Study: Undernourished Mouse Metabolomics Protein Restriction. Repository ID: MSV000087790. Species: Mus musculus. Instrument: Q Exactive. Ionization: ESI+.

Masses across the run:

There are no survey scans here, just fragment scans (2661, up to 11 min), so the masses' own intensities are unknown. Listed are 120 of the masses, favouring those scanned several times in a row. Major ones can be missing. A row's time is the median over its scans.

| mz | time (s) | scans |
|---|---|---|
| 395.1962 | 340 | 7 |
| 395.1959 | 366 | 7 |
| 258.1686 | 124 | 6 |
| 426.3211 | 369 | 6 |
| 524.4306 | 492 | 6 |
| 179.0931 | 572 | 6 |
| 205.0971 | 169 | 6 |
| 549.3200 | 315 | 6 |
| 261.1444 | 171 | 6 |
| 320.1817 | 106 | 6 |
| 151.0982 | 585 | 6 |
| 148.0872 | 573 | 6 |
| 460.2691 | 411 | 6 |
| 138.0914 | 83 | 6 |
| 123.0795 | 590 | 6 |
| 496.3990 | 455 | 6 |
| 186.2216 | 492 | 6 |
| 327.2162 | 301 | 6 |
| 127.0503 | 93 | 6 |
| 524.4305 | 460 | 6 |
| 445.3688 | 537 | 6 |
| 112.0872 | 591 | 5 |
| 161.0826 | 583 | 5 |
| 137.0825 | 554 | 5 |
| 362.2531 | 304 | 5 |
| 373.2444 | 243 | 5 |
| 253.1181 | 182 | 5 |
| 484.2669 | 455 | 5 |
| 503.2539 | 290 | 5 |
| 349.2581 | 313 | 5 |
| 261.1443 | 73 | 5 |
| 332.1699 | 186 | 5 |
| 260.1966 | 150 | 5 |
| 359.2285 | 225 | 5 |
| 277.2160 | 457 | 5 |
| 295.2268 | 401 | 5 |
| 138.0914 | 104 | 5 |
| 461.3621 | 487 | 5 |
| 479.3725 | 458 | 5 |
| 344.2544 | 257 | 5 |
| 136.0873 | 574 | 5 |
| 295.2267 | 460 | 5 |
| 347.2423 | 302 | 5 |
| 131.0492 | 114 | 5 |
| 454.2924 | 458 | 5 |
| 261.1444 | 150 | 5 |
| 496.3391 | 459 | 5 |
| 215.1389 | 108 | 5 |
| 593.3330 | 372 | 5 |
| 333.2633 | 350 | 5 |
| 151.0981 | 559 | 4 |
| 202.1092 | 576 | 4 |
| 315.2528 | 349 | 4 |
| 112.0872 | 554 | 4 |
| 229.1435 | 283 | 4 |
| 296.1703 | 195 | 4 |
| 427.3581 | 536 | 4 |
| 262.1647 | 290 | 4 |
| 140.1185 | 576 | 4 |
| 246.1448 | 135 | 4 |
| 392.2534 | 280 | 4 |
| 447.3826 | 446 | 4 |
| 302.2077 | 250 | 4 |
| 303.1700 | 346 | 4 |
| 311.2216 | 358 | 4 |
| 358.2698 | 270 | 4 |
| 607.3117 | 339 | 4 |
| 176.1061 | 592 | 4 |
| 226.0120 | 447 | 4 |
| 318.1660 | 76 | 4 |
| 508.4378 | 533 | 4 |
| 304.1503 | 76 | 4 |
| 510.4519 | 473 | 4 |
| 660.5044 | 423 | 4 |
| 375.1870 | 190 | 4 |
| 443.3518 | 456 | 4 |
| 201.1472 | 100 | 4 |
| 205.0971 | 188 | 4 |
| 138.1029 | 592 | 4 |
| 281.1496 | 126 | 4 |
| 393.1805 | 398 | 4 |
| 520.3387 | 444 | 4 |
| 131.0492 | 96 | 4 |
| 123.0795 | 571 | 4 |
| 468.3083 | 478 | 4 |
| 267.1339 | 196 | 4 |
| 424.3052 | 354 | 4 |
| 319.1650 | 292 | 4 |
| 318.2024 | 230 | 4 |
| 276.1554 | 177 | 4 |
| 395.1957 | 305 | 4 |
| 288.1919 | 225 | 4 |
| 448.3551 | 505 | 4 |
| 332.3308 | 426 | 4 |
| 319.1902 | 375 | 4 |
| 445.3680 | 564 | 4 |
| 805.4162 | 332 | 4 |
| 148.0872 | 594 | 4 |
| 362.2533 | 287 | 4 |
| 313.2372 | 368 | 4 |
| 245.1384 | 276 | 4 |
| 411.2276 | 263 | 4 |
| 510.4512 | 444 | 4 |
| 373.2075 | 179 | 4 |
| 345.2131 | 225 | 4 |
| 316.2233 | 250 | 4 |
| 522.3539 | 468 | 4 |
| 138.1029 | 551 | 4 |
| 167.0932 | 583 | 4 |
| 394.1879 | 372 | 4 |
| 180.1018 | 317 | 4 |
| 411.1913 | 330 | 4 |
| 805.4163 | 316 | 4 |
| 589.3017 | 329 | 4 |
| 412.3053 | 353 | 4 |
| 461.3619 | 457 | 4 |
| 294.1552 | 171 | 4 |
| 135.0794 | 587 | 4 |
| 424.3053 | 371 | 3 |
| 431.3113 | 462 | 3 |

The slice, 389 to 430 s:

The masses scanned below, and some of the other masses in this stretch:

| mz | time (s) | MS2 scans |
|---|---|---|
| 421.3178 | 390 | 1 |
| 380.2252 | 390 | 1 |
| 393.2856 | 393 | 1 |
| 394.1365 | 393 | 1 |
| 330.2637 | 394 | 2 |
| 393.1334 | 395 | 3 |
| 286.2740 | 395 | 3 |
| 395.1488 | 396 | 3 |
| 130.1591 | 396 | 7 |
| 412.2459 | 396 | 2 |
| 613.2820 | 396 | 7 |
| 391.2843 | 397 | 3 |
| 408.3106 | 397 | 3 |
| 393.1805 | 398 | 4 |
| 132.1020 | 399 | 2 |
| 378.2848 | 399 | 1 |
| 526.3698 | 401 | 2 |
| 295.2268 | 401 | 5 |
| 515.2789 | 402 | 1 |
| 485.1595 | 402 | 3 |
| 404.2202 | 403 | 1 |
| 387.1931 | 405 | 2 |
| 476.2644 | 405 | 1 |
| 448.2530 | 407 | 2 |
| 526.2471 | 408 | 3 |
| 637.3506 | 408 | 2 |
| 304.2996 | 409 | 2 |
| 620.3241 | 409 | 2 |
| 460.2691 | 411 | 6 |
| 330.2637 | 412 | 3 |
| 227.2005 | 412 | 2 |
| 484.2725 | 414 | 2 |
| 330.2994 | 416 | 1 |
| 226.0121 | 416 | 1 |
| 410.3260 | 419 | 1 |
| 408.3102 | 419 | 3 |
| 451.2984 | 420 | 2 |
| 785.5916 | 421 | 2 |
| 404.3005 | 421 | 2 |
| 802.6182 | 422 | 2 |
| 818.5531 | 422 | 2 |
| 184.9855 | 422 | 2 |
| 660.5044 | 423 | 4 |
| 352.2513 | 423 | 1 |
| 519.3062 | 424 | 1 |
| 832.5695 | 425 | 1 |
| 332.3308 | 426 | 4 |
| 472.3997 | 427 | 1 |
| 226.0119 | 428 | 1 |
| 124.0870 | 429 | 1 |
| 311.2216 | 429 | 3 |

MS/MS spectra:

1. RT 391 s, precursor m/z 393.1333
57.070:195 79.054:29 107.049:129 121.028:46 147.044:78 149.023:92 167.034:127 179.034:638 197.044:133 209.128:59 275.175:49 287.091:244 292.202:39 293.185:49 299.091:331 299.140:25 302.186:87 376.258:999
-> Composition C23H21O6+; not identified further. Confidence 1.00. Class: Diarylheptanoids.
Fragment ions:
- 57.070: C4H9+
- 107.049: C7H7O+
- 121.028: C7H5O2+
- 147.044: C9H7O2+
- 149.023: C8H5O3+
- 167.034: C8H7O4+
- 179.034: C9H7O4+
- 197.044: C9H9O5+
- 287.091: C16H15O5+
- 299.091: C17H15O5+

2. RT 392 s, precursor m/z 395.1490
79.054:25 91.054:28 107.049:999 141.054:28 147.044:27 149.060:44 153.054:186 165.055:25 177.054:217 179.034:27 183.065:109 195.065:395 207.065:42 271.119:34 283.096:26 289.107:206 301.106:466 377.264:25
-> [M+H]+ of C23H22O6; best candidate, uncertain: COc1cc(O)c(Cc2ccccc2O)c(O)c1C(=O)CCc1ccc(O)cc1. Confidence 0.60. Class: Diarylheptanoids.
Ranked candidates for C23H22O6 [M+H]+:
- COc1cc(O)c(Cc2ccccc2O)c(O)c1C(=O)CCc1ccc(O)cc1 (0.60)
- other (0.40)
Fragment ions:
- 107.049: C7H7O+
- 149.060: C9H9O2+
- 153.054: C8H9O3+
- 177.054: C10H9O3+
- 183.065: C9H11O4+
- 195.065: C10H11O4+
- 207.065: C11H11O4+
- 289.107: C16H17O5+
- 301.106: C17H17O5+

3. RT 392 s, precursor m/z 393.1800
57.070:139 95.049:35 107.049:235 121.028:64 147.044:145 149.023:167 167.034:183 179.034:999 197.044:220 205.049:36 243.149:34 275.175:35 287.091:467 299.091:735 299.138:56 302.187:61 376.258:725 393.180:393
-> Tentative composition C23H25N2O4+. A better scan would help confirm this.

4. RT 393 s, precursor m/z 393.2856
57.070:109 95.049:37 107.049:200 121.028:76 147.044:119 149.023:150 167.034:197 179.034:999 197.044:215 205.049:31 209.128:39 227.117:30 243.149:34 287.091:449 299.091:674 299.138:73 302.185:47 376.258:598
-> Composition C21H37N4O3+; not identified further.

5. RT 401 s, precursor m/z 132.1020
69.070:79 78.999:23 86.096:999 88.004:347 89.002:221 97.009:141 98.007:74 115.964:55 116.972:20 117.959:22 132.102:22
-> Ion C6H14NO2+, likely [M+H]+ of C6H13NO2; structure open. Confidence 1.00. Class: Carboxylic acids and derivatives.
Ranked candidates for C6H13NO2 [M+H]+:
- Leucine, CC(C)CC(N)C(=O)O (0.13)
- Isoleucine, CCC(C)C(N)C(=O)O (0.06)
- Norleucine, CCCCC(N)C(=O)O (0.04)
- other (0.77)
Fragment ions:
- 69.070: C5H9+
- 86.096: C5H12N+
- 132.102: C6H14NO2+ (precursor)

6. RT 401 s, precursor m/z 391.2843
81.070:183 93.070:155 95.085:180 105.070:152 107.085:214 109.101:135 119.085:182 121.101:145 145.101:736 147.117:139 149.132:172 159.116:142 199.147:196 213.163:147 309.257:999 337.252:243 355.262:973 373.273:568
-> 12-Ketolithocholic acid, C24H38O4, [M+H]+, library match (level 2). SMILES CC(CCC(=O)O)C1CCC2C3CCC4CC(O)CCC4(C)C3CC(=O)C12C A positional isomer or stereoisomer could give the same spectrum.
Fragment ions:
- 81.070: C6H9+
- 93.070: C7H9+
- 95.085: C7H11+
- 105.070: C8H9+
- 107.085: C8H11+
- 109.101: C8H13+
- 119.085: C9H11+
- 121.101: C9H13+
- 145.101: C11H13+
- 147.117: C11H15+
- 149.132: C11H17+
- 159.116: C12H15+
- 199.147: C15H19+
- 213.163: C16H21+
- 309.257: C23H33+
- 337.252: C24H33O+
- 355.262: C24H35O2+
- 373.273: C24H37O3+

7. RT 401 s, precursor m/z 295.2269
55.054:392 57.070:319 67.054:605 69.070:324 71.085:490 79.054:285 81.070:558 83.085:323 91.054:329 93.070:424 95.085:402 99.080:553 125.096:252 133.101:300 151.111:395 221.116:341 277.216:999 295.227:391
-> Composition C18H31O3+; not identified further. Confidence 0.99.
Fragment ions:
- 55.054: C4H7+
- 57.070: C4H9+
- 67.054: C5H7+
- 69.070: C5H9+
- 71.085: C5H11+
- 79.054: C6H7+
- 81.070: C6H9+
- 83.085: C6H11+
- 91.054: C7H7+
- 93.070: C7H9+
- 95.085: C7H11+
- 99.080: C6H11O+
- 125.096: C8H13O+
- 133.101: C10H13+
- 151.111: C10H15O+
- 277.216: C18H29O2+
- 295.227: C18H31O3+ (precursor)

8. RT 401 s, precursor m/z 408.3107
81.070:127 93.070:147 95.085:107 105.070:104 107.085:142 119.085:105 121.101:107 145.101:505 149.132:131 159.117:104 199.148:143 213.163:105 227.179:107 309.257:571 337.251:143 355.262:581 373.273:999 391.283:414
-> Comes out with scan 6, and together they fit one molecule, C24H38O4, as [M+H]+ there and [M+NH4]+ here. Neutral formula C24H38O4 ([M+NH4]+); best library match 12-Ketolithocholic acid, SMILES CC(CCC(=O)O)C1CCC2C3CCC4CC(O)CCC4(C)C3CC(=O)C12C. No standard was run, so an isomer is possible.
Fragment ions:
- 81.070: C6H9+
- 93.070: C7H9+
- 95.085: C7H11+
- 105.070: C8H9+
- 107.085: C8H11+
- 119.085: C9H11+
- 121.101: C9H13+
- 145.101: C11H13+
- 149.132: C11H17+
- 159.117: C12H15+
- 199.148: C15H19+
- 213.163: C16H21+
- 309.257: C23H33+
- 337.251: C24H33O+
- 355.262: C24H35O2+
- 373.273: C24H37O3+
- 391.283: C24H39O4+

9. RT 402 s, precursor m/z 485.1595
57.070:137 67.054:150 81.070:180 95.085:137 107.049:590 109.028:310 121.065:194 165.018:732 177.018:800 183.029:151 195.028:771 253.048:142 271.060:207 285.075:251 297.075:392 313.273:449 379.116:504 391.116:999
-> Ion C29H25O7+, likely [M+H]+ of C29H24O7; structure open. Confidence 0.99.
Fragment ions:
- 57.070: C4H9+
- 67.054: C5H7+
- 81.070: C6H9+
- 95.085: C7H11+
- 107.049: C7H7O+
- 109.028: C6H5O2+
- 121.065: C8H9O+
- 165.018: C8H5O4+
- 177.018: C9H5O4+
- 183.029: C8H7O5+
- 195.028: C9H7O5+
- 253.048: C15H9O4+
- 271.060: C15H11O5+
- 285.075: C16H13O5+
- 297.075: C17H13O5+
- 379.116: C22H19O6+
- 391.116: C23H19O6+

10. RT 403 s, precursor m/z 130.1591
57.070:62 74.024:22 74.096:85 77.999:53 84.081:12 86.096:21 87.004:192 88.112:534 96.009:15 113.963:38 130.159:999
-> Composition C8H20N+; not identified further. Confidence 1.00. Class: Organonitrogen compounds.
Fragment ions:
- 57.070: C4H9+
- 74.096: C4H12N+
- 88.112: C5H14N+
- 130.159: C8H20N+ (precursor)

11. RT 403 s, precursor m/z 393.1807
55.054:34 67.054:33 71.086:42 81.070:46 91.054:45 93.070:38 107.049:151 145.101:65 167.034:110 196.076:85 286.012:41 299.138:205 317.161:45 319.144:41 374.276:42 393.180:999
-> Tentative composition C23H25N2O4+. Confidence 0.65.
Fragment ions:
- 55.054: C4H7+
- 67.054: C5H7+
- 71.086: C5H11+
- 81.070: C6H9+
- 91.054: C7H7+
- 93.070: C7H9+
- 107.049: C7H7O+
- 145.101: C11H13+
- 167.034: C8H7O4+
- 196.076: C13H10NO+
- 299.138: C17H19N2O3+
- 319.144: C20H19N2O2+
- 393.180: C23H25N2O4+ (precursor)

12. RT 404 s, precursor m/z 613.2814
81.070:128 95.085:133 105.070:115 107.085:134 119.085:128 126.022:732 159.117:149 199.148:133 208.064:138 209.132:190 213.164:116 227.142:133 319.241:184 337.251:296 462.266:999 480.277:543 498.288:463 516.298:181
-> Composition C26H49N2O10S2+; not identified further. Confidence 0.97.
Fragment ions:
- 81.070: C6H9+
- 95.085: C7H11+
- 105.070: C8H9+
- 107.085: C8H11+
- 119.085: C9H11+
- 126.022: C2H8NO3S+
- 159.117: C12H15+
- 199.148: C15H19+
- 208.064: C7H14NO4S+
- 213.164: C16H21+
- 227.142: C16H19O+
- 516.298: C26H46NO7S+

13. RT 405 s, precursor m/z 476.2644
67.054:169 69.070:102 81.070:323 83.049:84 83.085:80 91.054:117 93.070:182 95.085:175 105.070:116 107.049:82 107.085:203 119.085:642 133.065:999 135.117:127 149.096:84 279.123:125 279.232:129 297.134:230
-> Tentative composition C26H38NO7+. A better scan would help confirm this. Confidence 0.78.
Fragment ions:
- 67.054: C5H7+
- 69.070: C5H9+
- 81.070: C6H9+
- 83.049: C5H7O+
- 83.085: C6H11+
- 91.054: C7H7+
- 93.070: C7H9+
- 95.085: C7H11+
- 105.070: C8H9+
- 107.049: C7H7O+
- 107.085: C8H11+
- 119.085: C9H11+
- 133.065: C9H9O+
- 135.117: C10H15+
- 149.096: C10H13O+
- 279.123: C15H19O5+
- 279.232: C18H31O2+
- 297.134: C15H21O6+

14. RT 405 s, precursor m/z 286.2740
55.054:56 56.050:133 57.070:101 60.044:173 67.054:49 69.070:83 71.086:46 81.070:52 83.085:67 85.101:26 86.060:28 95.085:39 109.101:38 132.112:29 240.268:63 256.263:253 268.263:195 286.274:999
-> Composition C17H36NO2+; not identified further. Confidence 1.00.
Fragment ions:
- 55.054: C4H7+
- 56.050: C3H6N+
- 57.070: C4H9+
- 60.044: C2H6NO+
- 67.054: C5H7+
- 69.070: C5H9+
- 71.086: C5H11+
- 81.070: C6H9+
- 83.085: C6H11+
- 85.101: C6H13+
- 86.060: C4H8NO+
- 95.085: C7H11+
- 109.101: C8H13+
- 240.268: C16H34N+
- 256.263: C16H34NO+
- 268.263: C17H34NO+
- 286.274: C17H36NO2+ (precursor)

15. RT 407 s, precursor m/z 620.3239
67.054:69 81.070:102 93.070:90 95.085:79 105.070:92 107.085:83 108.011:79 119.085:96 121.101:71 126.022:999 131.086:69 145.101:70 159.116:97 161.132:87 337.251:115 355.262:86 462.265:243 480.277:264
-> Ion C33H50NO8S+, likely [M+H]+ of C33H49NO8S; structure open. Confidence 0.88.
Fragment ions:
- 67.054: C5H7+
- 81.070: C6H9+
- 93.070: C7H9+
- 95.085: C7H11+
- 105.070: C8H9+
- 107.085: C8H11+
- 108.011: C2H6NO2S+
- 119.085: C9H11+
- 121.101: C9H13+
- 126.022: C2H8NO3S+
- 131.086: C10H11+
- 145.101: C11H13+
- 159.116: C12H15+
- 161.132: C12H17+
- 337.251: C24H33O+
- 355.262: C24H35O2+
- 462.265: C26H40NO4S+
- 480.277: C26H42NO5S+

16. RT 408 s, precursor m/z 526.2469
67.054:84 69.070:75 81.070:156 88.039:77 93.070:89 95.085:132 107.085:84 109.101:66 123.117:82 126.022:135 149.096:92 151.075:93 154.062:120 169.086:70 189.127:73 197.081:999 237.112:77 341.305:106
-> Tentative composition C26H40NO8S+. Confidence 0.59.
Ranked candidates for C26H39NO8S [M+H]+:
- COc1c(O)c(C)c(CC=C(C)CCC=C(C)CCC=C(C)C(=O)NCCS(=O)(=O)O)c(O)c1OC (in silico) (0.20)
- other (0.80)
Fragment ions:
- 67.054: C5H7+
- 69.070: C5H9+
- 81.070: C6H9+
- 88.039: C3H6NO2+
- 93.070: C7H9+
- 95.085: C7H11+
- 107.085: C8H11+
- 109.101: C8H13+
- 123.117: C9H15+
- 126.022: C2H8NO3S+
- 149.096: C10H13O+
- 151.075: C9H11O2+
- 154.062: C8H10O3+•
- 169.086: C9H13O3+
- 189.127: C13H17O+
- 197.081: C10H13O4+
- 237.112: C13H17O4+

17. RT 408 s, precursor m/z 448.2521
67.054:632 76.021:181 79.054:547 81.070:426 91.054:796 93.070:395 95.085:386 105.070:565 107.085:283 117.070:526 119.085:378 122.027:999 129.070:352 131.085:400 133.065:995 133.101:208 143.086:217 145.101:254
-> Tentative composition C25H38NO4S+. Confidence 0.53.
Fragment ions:
- 67.054: C5H7+
- 76.021: C2H6NS+
- 79.054: C6H7+
- 81.070: C6H9+
- 91.054: C7H7+
- 93.070: C7H9+
- 95.085: C7H11+
- 105.070: C8H9+
- 107.085: C8H11+
- 117.070: C9H9+
- 119.085: C9H11+
- 122.027: C3H8NO2S+
- 129.070: C10H9+
- 131.085: C10H11+
- 133.065: C9H9O+
- 133.101: C10H13+
- 143.086: C11H11+
- 145.101: C11H13+

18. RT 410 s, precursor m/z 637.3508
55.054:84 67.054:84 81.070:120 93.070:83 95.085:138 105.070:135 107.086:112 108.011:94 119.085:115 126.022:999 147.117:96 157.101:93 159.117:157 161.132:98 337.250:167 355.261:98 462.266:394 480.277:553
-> Appears at about the same time as scan 15, and together they fit one molecule, C33H49NO8S, as [M+H]+ there and [M+NH4]+ here. So this ion is probably C33H53N2O8S+.
Fragment ions:
- 55.054: C4H7+
- 67.054: C5H7+
- 81.070: C6H9+
- 93.070: C7H9+
- 95.085: C7H11+
- 105.070: C8H9+
- 107.086: C8H11+
- 108.011: C2H6NO2S+
- 119.085: C9H11+
- 126.022: C2H8NO3S+
- 147.117: C11H15+
- 157.101: C12H13+
- 159.117: C12H15+
- 161.132: C12H17+
- 462.266: C26H40NO4S+
- 480.277: C26H42NO5S+

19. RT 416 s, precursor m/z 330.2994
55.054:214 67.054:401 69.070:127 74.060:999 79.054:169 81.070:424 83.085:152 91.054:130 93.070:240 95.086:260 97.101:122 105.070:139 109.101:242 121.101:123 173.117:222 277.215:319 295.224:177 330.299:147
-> Composition C19H40NO3+; not identified further. Confidence 0.93.
Fragment ions:
- 55.054: C4H7+
- 67.054: C5H7+
- 69.070: C5H9+
- 74.060: C3H8NO+
- 79.054: C6H7+
- 81.070: C6H9+
- 83.085: C6H11+
- 91.054: C7H7+
- 93.070: C7H9+
- 95.086: C7H11+
- 97.101: C7H13+
- 105.070: C8H9+
- 109.101: C8H13+
- 121.101: C9H13+
- 173.117: C9H17O3+
- 330.299: C19H40NO3+ (precursor)

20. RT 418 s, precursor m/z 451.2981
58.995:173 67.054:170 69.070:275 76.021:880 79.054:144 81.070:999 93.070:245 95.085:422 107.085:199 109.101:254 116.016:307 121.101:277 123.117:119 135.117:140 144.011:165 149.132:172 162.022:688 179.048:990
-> Tentative composition C25H43N2O3S+. Confidence 0.79.
Fragment ions:
- 58.995: C2H3S+
- 67.054: C5H7+
- 69.070: C5H9+
- 76.021: C2H6NS+
- 79.054: C6H7+
- 81.070: C6H9+
- 93.070: C7H9+
- 95.085: C7H11+
- 107.085: C8H11+
- 109.101: C8H13+
- 116.016: C4H6NOS+
- 121.101: C9H13+
- 123.117: C9H15+
- 135.117: C10H15+
- 144.011: C5H6NO2S+
- 149.132: C11H17+
- 162.022: C5H8NO3S+

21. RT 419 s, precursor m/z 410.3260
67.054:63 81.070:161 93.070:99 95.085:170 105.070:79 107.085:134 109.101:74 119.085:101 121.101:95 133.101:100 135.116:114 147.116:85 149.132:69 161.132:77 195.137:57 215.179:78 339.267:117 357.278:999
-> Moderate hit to ChenoDeoxyCholic acid, CC(CCC(=O)O)C1CCC2C3C(O)CC4CC(O)CCC4(C)C3CCC12C; C24H40O4 as [M+NH4]+. The formula is firmer than the structure. Could also be Deoxycholic acid (CC(CCC(=O)O)C1CCC2C3CCC4CC(O)CCC4(C)C3CC(O)C12C).
Fragment ions:
- 67.054: C5H7+
- 81.070: C6H9+
- 93.070: C7H9+
- 95.085: C7H11+
- 105.070: C8H9+
- 107.085: C8H11+
- 109.101: C8H13+
- 119.085: C9H11+
- 121.101: C9H13+
- 133.101: C10H13+
- 135.116: C10H15+
- 147.116: C11H15+
- 149.132: C11H17+
- 161.132: C12H17+
- 195.137: C12H19O2+
- 215.179: C16H23+
- 339.267: C24H35O+
- 357.278: C24H37O2+

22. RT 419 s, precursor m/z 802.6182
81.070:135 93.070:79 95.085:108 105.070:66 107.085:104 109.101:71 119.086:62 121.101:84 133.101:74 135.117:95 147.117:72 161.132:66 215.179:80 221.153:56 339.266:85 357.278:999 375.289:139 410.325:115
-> Elutes with scan 21, and together they fit one molecule, C24H40O4, as [M+NH4]+ there and [2M+NH4]+ here. So this ion is probably C48H84NO8+.
Fragment ions:
- 81.070: C6H9+
- 93.070: C7H9+
- 95.085: C7H11+
- 105.070: C8H9+
- 107.085: C8H11+
- 109.101: C8H13+
- 119.086: C9H11+
- 121.101: C9H13+
- 133.101: C10H13+
- 135.117: C10H15+
- 147.117: C11H15+
- 161.132: C12H17+
- 215.179: C16H23+
- 221.153: C14H21O2+
- 339.266: C24H35O+
- 357.278: C24H37O2+
- 375.289: C24H39O3+
- 410.325: C24H44NO4+

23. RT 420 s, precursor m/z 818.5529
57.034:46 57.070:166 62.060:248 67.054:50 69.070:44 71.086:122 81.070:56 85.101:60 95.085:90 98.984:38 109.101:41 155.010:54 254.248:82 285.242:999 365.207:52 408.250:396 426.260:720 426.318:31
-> Fragments with one fitting formula: 95.085 C7H11+, 85.101 C6H13+, 81.070 C6H9+, 71.086 C5H11+, 62.060 C2H8NO+, 57.070 C4H9+. Formula: undetermined. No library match.

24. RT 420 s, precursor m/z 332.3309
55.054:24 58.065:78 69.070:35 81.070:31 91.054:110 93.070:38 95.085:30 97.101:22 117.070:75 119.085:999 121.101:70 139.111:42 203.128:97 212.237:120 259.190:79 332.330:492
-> Tentatively dodecyl-[(4-ethylphenyl)methyl]-dimethylazanium, CCCCCCCCCCCC[N+](C)(C)Cc1ccc(CC)cc1 or a related isomer (C23H42N, [M]+). Confidence 0.69.
Fragment ions:
- 58.065: C3H8N+
- 91.054: C7H7+
- 117.070: C9H9+
- 119.085: C9H11+
- 121.101: C9H13+
- 212.237: C14H30N+
- 332.330: C23H42N+ (precursor)

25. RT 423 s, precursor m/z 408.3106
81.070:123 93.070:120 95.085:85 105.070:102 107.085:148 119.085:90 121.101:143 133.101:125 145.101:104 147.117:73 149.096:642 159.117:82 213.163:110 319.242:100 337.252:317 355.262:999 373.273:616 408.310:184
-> Ion C24H42NO4+, likely [M+NH4]+ of C24H38O4; structure open. Confidence 0.95. Class: Steroids and steroid derivatives.
Ranked candidates for C24H38O4 [M+NH4]+:
- 12alpha-hydroxy-3-oxo-5beta-cholan-24-oate, CC(CCC(=O)O)C1CCC2C3CCC4CC(=O)CCC4(C)C3CC(O)C12C (0.21)
- 7alpha-hydroxy-3-oxo-5beta-cholan-24-oate, CC(CCC(=O)O)C1CCC2C3C(O)CC4CC(=O)CCC4(C)C3CCC12C (0.20)
- 6beta-Hydroxy-3-oxo-5beta-cholan-24-oic Acid, CC(CCC(=O)O)C1CCC2C3CC(O)C4CC(=O)CCC4(C)C3CCC12C (0.05)
- other (0.54)
Fragment ions:
- 81.070: C6H9+
- 93.070: C7H9+
- 95.085: C7H11+
- 105.070: C8H9+
- 107.085: C8H11+
- 119.085: C9H11+
- 121.101: C9H13+
- 133.101: C10H13+
- 145.101: C11H13+
- 147.117: C11H15+
- 149.096: C10H13O+
- 159.117: C12H15+
- 213.163: C16H21+
- 319.242: C24H31+
- 337.252: C24H33O+
- 355.262: C24H35O2+
- 373.273: C24H37O3+
- 408.310: C24H42NO4+ (precursor)

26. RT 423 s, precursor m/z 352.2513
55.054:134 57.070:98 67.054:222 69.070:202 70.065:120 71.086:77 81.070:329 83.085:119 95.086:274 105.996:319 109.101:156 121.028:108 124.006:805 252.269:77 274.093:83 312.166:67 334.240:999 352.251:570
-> Ion C17H38NO4S+, likely [M+H]+ of C17H37NO4S; structure open. Confidence 0.95.
Fragment ions:
- 55.054: C4H7+
- 57.070: C4H9+
- 67.054: C5H7+
- 69.070: C5H9+
- 70.065: C4H8N+
- 71.086: C5H11+
- 81.070: C6H9+
- 83.085: C6H11+
- 95.086: C7H11+
- 105.996: C2H4NO2S+
- 109.101: C8H13+
- 124.006: C2H6NO3S+
- 252.269: C17H34N+
- 334.240: C17H36NO3S+
- 352.251: C17H38NO4S+ (precursor)

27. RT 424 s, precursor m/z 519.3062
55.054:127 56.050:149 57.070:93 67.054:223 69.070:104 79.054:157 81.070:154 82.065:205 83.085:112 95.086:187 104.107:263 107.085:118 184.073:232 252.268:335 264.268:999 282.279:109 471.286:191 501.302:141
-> Tentative formulas, best first: C28H43N2O7+ 0.58. If C28H43N2O7+: assigned ions: 471.286 C27H39N2O5+, 282.279 C18H36NO+, 264.268 C18H34N+, 252.268 C17H34N+, 107.085 C8H11+, 104.107 C5H14NO+, 95.086 C7H11+, 83.085 C6H11+, 82.065 C5H8N+, 81.070 C6H9+, 79.054 C6H7+, 69.070 C5H9+, 67.054 C5H7+, 57.070 C4H9+, 56.050 C3H6N+, 55.054 C4H7+. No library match.

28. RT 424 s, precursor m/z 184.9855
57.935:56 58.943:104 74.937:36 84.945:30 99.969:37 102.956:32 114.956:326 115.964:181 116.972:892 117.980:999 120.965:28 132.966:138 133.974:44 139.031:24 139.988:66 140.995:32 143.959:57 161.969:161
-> Likely inorganic or metal-containing ion. Confidence 0.80.

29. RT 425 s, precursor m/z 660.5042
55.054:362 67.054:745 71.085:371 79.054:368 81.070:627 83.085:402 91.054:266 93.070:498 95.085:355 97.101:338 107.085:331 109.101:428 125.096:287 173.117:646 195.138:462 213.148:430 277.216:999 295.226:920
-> Tentative formulas, best first: C36H70NO9+ 0.79. If C36H70NO9+: fragment formulas: 295.226 C18H31O3+, 277.216 C18H29O2+, 213.148 C12H21O3+, 195.138 C12H19O2+, 173.117 C9H17O3+, 125.096 C8H13O+, 109.101 C8H13+, 107.085 C8H11+, 97.101 C7H13+, 95.085 C7H11+, 93.070 C7H9+, 91.054 C7H7+, 83.085 C6H11+, 81.070 C6H9+, 79.054 C6H7+, 71.085 C5H11+, 67.054 C5H7+, 55.054 C4H7+. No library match.

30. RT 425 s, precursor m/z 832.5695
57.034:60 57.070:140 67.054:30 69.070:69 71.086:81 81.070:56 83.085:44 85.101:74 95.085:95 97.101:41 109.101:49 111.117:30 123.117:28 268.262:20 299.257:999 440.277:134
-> Fragments with one fitting formula: 95.085 C7H11+, 85.101 C6H13+, 81.070 C6H9+, 71.086 C5H11+, 69.070 C5H9+, 57.070 C4H9+, 57.034 C3H5O+. Formula: undetermined. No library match.

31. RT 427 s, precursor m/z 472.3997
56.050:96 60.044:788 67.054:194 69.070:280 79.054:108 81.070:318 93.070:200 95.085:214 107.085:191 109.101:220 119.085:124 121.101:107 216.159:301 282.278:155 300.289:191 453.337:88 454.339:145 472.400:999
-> Tentative composition C27H54NO5+. A better scan would help confirm this. Confidence 0.75.
Fragment ions:
- 56.050: C3H6N+
- 60.044: C2H6NO+
- 67.054: C5H7+
- 69.070: C5H9+
- 79.054: C6H7+
- 81.070: C6H9+
- 93.070: C7H9+
- 95.085: C7H11+
- 107.085: C8H11+
- 109.101: C8H13+
- 119.085: C9H11+
- 121.101: C9H13+
- 216.159: C11H22NO3+
- 282.278: C18H36NO+
- 300.289: C18H38NO2+
- 472.400: C27H54NO5+ (precursor)

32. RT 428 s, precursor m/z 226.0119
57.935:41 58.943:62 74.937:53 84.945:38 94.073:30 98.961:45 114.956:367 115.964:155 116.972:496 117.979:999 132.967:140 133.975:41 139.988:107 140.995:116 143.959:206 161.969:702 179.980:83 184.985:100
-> Likely inorganic or metal-containing ion. Confidence 0.80.

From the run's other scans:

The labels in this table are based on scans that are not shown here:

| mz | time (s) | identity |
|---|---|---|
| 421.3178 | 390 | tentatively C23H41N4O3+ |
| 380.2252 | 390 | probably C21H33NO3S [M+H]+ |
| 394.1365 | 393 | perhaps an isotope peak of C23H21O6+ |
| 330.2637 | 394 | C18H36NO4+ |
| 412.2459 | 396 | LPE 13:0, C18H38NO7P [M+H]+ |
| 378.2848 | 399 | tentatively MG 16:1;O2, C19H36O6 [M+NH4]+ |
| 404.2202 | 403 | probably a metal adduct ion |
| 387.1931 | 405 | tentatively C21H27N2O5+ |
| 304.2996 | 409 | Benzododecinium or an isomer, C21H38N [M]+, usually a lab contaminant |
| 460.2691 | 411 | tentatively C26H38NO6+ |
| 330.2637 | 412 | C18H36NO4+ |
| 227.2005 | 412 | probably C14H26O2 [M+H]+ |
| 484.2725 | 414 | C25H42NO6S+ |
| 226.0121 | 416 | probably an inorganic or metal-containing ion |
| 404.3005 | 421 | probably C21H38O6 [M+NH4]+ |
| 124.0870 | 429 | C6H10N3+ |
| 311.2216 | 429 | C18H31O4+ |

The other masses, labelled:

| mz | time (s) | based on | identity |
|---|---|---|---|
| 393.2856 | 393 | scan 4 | probably C21H37N4O3+ |
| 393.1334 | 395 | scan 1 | C23H21O6+ |
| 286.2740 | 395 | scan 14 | C17H36NO2+ |
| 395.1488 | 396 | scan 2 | tentatively COc1cc(O)c(Cc2ccccc2O)c(O)c1C(=O)CCc1ccc(O)cc1, C23H22O6 [M+H]+ |
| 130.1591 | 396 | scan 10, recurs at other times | C8H20N+ (perhaps background, or a peak's tail) |
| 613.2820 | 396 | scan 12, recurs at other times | C26H49N2O10S2+ (perhaps background, or a peak's tail) |
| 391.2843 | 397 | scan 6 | putatively 12-Ketolithocholic acid, C24H38O4 [M+H]+ |
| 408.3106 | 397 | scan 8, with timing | probably [M+NH4]+ of the molecule that gives 391.2843 (putatively 12-Ketolithocholic acid) |
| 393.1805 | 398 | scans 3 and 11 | tentatively C23H25N2O4+ |
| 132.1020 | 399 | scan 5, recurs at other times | probably C6H13NO2 [M+H]+ (perhaps background, or a peak's tail) |
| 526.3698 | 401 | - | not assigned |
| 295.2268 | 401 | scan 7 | C18H31O3+ |
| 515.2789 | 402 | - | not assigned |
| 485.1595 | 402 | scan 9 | probably C29H24O7 [M+H]+ |
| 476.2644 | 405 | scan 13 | tentatively C26H38NO7+ |
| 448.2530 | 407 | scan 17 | tentatively C25H38NO4S+ |
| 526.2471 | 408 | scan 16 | tentatively C26H40NO8S+ |
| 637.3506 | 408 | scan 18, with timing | probably [M+NH4]+ of the molecule that gives 620.3241 (C33H49NO8S) |
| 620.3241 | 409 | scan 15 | probably C33H49NO8S [M+H]+ |
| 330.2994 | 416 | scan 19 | C19H40NO3+ |
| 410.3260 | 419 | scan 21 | tentatively ChenoDeoxyCholic acid or an isomer, C24H40O4 [M+NH4]+ |
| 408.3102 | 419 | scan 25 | probably C24H38O4 [M+NH4]+ |
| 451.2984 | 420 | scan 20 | tentatively C25H43N2O3S+ |
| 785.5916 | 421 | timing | probably [2M+H]+ of the molecule that gives 410.3260 (tentatively ChenoDeoxyCholic acid or an isomer) |
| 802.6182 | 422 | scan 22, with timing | probably [2M+NH4]+ of the molecule that gives 410.3260 (tentatively ChenoDeoxyCholic acid or an isomer) |
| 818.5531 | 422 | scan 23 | not assigned |
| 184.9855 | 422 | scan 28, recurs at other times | probably an inorganic or metal-containing ion (perhaps background, or a peak's tail) |
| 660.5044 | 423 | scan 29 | not assigned |
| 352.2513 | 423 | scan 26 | probably C17H37NO4S [M+H]+ |
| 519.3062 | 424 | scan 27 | not assigned |
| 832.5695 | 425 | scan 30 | not assigned |
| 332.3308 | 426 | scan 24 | tentatively dodecyl-[(4-ethylphenyl)methyl]-dimethylazanium or an isomer, C23H42N [M]+, usually a lab contaminant |
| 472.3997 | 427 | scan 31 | tentatively C27H54NO5+ |
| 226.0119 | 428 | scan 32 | probably an inorganic or metal-containing ion |

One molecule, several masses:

- At 397 s, 2 masses probably come from one molecule, putatively 12-Ketolithocholic acid (C24H38O4): 391.2843 [M+H]+ and 408.3106 [M+NH4]+.
- At 409 s, 2 masses probably come from one molecule, C33H49NO8S: 620.3241 [M+H]+ and 637.3506 [M+NH4]+.
- At 419 s, 3 masses probably come from one molecule, tentatively ChenoDeoxyCholic acid or an isomer (C24H40O4): 410.3260 [M+NH4]+, 785.5916 [2M+H]+ and 802.6182 [2M+NH4]+.